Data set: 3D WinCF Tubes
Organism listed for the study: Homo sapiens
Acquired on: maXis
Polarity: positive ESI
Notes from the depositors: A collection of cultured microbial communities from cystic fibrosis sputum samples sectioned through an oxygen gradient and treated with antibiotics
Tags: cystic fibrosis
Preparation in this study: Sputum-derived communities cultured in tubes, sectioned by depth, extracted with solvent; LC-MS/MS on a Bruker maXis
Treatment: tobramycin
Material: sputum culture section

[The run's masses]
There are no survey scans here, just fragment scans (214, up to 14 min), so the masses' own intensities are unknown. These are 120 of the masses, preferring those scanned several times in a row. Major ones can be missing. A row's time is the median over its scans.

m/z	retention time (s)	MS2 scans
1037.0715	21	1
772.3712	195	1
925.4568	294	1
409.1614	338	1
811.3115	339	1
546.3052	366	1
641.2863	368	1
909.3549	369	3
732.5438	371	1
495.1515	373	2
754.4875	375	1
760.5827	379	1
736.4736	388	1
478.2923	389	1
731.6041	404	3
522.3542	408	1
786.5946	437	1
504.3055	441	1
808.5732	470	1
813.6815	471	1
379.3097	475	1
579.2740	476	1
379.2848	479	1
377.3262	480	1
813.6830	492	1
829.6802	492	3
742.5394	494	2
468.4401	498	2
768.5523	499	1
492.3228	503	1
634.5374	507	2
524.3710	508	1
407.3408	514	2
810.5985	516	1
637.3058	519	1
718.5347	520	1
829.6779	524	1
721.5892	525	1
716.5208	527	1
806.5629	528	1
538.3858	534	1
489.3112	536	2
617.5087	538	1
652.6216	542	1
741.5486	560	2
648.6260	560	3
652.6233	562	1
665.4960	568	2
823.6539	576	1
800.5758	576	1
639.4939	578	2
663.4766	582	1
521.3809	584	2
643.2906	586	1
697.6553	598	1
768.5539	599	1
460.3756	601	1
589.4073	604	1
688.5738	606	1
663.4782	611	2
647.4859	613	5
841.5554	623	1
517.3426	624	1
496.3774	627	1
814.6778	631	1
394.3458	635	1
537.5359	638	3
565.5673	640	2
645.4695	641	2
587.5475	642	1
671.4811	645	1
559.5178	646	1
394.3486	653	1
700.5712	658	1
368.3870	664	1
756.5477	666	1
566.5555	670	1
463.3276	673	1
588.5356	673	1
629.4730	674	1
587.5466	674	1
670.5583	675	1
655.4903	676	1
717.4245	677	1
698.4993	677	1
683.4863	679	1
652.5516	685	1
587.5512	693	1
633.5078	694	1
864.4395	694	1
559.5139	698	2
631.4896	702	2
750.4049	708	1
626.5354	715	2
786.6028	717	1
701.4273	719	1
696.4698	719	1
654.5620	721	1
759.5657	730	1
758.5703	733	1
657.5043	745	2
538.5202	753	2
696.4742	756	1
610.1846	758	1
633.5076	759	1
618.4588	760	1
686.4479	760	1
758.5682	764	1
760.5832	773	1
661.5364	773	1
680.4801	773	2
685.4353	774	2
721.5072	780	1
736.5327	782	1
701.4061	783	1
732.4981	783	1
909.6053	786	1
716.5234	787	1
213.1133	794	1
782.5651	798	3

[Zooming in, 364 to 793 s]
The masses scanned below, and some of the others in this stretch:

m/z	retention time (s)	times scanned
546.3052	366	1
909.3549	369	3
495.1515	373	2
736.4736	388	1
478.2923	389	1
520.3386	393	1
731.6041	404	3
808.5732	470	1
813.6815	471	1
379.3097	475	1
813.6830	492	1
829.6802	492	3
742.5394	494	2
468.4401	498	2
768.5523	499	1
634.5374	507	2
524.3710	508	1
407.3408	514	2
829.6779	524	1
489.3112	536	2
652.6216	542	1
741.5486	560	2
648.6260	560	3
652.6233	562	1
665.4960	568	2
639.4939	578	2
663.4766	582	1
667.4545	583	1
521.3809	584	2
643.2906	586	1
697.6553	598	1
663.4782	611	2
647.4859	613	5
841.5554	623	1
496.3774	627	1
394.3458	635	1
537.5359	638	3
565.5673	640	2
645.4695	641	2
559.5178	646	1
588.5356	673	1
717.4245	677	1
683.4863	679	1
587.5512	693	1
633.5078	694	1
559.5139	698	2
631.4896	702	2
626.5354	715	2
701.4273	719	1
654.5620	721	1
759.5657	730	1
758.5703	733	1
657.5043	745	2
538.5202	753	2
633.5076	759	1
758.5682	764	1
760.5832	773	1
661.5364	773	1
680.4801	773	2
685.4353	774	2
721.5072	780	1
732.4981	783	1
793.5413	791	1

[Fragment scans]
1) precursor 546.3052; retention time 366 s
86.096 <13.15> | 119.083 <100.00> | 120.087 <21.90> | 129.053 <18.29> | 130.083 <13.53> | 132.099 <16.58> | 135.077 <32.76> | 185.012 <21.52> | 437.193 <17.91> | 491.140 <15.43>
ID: Small ions: 86.096 C5H12N+. No formula scored well. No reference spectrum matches.

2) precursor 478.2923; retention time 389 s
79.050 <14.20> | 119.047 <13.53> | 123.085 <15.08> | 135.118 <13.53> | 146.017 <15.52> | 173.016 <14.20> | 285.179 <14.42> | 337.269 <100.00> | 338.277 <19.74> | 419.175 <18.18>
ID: Fragments are those of a lysophosphatidylethanolamine. Mass fits LPE 18:2, C23H44NO7P, as [M+H]+.
Peak formulas, by exact mass:
  285.179: C12H30O5P+

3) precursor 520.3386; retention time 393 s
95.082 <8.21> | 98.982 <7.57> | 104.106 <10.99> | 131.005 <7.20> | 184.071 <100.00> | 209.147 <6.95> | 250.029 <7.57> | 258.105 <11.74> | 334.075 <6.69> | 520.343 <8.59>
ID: Lipid: LPC 18:2 (C26H50NO7P, [M+H]+).
Peak formulas, by exact mass:
  520.343: C26H51NO7P+ precursor
  104.106: C5H14NO+
  98.982: H4O4P+

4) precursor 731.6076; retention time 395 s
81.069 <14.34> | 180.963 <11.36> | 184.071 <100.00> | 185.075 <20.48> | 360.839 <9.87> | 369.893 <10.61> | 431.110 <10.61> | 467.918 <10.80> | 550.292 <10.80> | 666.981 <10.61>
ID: sphingomyelin; SM 36:1;O2; C41H83N2O6P; [M+H]+.
Peak formulas, by exact mass:
  81.069: C6H9+

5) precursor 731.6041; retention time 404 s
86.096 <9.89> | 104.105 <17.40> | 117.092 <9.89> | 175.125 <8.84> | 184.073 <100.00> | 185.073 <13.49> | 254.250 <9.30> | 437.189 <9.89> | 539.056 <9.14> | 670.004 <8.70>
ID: sphingomyelin; SM 36:1;O2; C41H83N2O6P; [M+H]+.
Peak formulas, by exact mass:
  86.096: C5H12N+

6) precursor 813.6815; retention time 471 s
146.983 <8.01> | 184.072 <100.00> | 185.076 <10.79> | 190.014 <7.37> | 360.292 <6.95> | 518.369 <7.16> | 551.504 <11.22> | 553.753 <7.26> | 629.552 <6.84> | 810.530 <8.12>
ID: Probably SM 42:2;O2, C47H93N2O6P, as [M+H]+.
Peak formulas, by exact mass:
  146.983: C4H4O4P+

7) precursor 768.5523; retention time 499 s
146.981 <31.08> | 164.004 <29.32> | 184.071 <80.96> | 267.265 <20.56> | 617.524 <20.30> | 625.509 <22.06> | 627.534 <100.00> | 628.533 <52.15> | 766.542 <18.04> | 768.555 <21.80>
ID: The ion is C43H79NO8P+.
Peak formulas, by exact mass:
  768.555: C43H79NO8P+ precursor
  627.534: C41H71O4+
  617.524: C36H74O5P+
  267.265: C18H35O+

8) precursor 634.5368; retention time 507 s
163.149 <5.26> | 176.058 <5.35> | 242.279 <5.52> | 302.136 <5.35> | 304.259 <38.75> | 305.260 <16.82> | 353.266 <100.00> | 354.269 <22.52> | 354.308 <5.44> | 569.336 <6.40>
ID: Best ion formula, uncertain: C39H72NO5+. A better scan would help confirm this.
Peak formulas, by exact mass:
  353.266: C21H37O4+

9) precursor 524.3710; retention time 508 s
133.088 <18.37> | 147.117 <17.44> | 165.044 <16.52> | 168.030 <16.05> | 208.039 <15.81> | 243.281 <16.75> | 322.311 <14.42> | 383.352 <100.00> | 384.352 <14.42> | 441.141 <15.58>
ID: Best ion formula, uncertain: C26H55NO7P+.
Peak formulas, by exact mass:
  383.352: C24H47O3+
  322.311: C21H40NO+
  168.030: C7H6NO4+
  147.117: C11H15+

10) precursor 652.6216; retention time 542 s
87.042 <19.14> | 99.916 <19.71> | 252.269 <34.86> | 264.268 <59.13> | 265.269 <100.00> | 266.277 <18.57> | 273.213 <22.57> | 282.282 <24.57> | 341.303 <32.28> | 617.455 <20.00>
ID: Best ion formula, uncertain: C41H82NO4+. Some main peaks are unassigned, so the spectrum may be mixed.

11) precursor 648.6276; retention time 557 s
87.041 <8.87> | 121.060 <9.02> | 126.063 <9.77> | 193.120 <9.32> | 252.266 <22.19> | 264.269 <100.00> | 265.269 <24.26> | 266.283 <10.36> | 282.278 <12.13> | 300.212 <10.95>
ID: The fragments point to ceramide: Cer 18:1;O2/24:1, C42H81NO3, [M+H]+. Double-bond positions are not determined.
Peak formulas, by exact mass:
  282.278: C18H36NO+
  266.283: C18H36N+
  264.269: C18H34N+
  252.266: C17H34N+
  193.120: C12H17O2+

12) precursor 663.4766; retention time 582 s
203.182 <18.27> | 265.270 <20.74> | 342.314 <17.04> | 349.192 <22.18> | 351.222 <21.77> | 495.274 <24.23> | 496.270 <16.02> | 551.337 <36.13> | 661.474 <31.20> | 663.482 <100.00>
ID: Best ion formula, uncertain: C37H68NaO8+. The call may need more than this one scan.

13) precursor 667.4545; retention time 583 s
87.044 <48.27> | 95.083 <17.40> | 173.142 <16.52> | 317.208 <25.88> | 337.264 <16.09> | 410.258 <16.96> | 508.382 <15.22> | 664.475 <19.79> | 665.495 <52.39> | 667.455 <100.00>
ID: Small ions: 87.044 C4H7O2+. No formula scored well. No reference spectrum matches.

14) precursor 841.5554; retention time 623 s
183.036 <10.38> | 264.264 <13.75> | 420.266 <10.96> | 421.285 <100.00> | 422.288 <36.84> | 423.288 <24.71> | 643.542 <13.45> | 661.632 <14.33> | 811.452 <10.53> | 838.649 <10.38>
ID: Best ion formula, uncertain: C54H73N4O4+. A better scan would help confirm this.
Peak formulas, by exact mass:
  423.288: C28H39O3+

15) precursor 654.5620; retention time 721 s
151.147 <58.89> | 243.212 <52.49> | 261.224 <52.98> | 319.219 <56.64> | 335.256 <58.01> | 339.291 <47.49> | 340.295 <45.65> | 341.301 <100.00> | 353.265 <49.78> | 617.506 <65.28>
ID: No formula scored well. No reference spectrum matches.

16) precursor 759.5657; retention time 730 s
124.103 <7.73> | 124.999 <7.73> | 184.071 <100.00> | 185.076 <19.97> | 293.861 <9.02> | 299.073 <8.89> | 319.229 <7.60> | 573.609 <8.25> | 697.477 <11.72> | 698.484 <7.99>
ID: Best ion formula, uncertain: C41H80N2O8P+.
Peak formulas, by exact mass:
  573.609: C39H77N2+
  124.999: C2H6O4P+

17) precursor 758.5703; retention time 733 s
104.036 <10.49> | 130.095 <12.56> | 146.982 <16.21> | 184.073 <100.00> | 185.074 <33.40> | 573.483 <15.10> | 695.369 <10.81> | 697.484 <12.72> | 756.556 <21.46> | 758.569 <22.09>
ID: Likely formula C42H80NO8P ([M+H]+, ion C42H81NO8P+).
Peak formulas, by exact mass:
  758.569: C42H81NO8P+ precursor
  573.483: C37H65O4+

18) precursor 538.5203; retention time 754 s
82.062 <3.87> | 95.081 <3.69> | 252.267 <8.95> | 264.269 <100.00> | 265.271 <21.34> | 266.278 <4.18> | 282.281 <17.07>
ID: Level 3: Cer 18:1;O2/16:0 | C34H67NO3 | [M+H]+. Double-bond positions are not determined.
Peak formulas, by exact mass:
  264.269: C18H34N+
  252.267: C17H34N+

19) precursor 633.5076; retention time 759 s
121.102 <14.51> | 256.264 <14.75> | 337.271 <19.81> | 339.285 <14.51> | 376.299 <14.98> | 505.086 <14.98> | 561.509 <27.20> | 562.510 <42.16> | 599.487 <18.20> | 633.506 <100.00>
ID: Best ion formula, uncertain: C39H69O6+.

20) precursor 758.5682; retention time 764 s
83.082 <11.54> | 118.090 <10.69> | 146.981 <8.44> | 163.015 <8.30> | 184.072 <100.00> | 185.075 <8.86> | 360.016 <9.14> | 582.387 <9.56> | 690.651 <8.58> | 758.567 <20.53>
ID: Likely formula C42H80NO8P ([M+H]+, ion C42H81NO8P+). Class: Glycerophospholipids.
Peak formulas, by exact mass:
  758.567: C42H81NO8P+ precursor
  163.015: C5H8O4P+

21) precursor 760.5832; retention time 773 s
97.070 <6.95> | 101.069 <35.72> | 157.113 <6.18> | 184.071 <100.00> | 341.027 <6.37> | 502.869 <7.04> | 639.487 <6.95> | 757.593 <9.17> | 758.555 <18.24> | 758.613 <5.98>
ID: The ion is C42H83NO8P+.

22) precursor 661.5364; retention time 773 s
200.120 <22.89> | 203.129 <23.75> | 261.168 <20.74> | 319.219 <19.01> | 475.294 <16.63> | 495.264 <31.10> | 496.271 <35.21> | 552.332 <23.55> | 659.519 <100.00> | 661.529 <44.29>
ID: Best ion formula, uncertain: C36H73N2O8+.

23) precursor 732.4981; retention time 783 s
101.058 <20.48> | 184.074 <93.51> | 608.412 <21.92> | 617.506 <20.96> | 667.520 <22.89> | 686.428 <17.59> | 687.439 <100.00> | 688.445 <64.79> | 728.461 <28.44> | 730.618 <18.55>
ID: Lipid: PC O-34:8 (C42H70NO7P, [M+H]+).
Peak formulas, by exact mass:
  687.439: C40H64O7P+
  617.506: C39H70O3P+
  101.058: C5H9O2+

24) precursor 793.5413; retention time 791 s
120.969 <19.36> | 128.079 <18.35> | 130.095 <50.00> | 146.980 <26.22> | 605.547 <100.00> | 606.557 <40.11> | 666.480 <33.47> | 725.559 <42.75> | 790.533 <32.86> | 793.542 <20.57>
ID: No formula scored well. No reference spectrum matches.

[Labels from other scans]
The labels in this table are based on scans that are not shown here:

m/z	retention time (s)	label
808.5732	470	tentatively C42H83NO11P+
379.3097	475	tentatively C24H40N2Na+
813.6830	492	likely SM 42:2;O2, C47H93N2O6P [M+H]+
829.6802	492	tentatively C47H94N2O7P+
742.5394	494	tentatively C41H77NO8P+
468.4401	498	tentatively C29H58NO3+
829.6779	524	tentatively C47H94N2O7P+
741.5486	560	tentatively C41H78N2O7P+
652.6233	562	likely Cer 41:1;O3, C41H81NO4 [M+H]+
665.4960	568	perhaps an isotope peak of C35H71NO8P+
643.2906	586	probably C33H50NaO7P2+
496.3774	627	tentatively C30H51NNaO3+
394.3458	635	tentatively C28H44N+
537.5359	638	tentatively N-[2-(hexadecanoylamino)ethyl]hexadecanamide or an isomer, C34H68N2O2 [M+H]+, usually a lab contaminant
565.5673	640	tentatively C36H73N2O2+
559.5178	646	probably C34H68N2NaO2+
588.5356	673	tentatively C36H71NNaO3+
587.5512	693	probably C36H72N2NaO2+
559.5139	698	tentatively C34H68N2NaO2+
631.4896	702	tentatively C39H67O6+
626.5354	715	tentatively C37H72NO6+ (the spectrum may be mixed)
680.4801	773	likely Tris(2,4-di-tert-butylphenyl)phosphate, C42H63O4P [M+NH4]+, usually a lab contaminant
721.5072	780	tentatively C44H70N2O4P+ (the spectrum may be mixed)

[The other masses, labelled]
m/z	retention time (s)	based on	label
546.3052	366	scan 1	not assigned
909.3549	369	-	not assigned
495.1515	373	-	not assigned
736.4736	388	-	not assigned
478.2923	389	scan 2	LPE 18:2, C23H44NO7P [M+H]+
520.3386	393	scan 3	LPC 18:2, C26H50NO7P [M+H]+
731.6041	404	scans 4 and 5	SM 36:1;O2, C41H83N2O6P [M+H]+
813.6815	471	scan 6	likely SM 42:2;O2, C47H93N2O6P [M+H]+
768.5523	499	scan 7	C43H79NO8P+
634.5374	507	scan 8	tentatively C39H72NO5+
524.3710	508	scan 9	tentatively C26H55NO7P+
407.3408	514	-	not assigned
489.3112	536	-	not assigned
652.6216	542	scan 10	tentatively C41H82NO4+ (the spectrum may be mixed)
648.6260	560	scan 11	Cer 18:1;O2/24:1, C42H81NO3 [M+H]+
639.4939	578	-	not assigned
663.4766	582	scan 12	tentatively C37H68NaO8+
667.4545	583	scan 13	not assigned
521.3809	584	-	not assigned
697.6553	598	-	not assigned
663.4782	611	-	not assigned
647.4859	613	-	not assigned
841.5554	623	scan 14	tentatively C54H73N4O4+
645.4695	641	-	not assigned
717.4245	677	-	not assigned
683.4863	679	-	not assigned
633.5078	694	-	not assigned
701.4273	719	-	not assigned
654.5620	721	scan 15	not assigned
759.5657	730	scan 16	tentatively C41H80N2O8P+
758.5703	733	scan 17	probably C42H80NO8P [M+H]+
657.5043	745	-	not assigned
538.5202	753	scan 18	Cer 18:1;O2/16:0, C34H67NO3 [M+H]+
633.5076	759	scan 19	tentatively C39H69O6+
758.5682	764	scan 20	probably C42H80NO8P [M+H]+
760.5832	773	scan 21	C42H83NO8P+
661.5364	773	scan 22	tentatively C36H73N2O8+
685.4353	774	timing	probably [M+Na]+ of the molecule that gives 680.4801 (likely Tris(2,4-di-tert-butylphenyl)phosphate), usually a lab contaminant
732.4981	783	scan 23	PC O-34:8, C42H70NO7P [M+H]+
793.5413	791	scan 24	not assigned

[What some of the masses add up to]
- At 773 s, 2 masses probably come from one molecule, likely Tris(2,4-di-tert-butylphenyl)phosphate (C42H63O4P), usually a lab contaminant: 680.4801 [M+NH4]+ and 685.4353 [M+Na]+.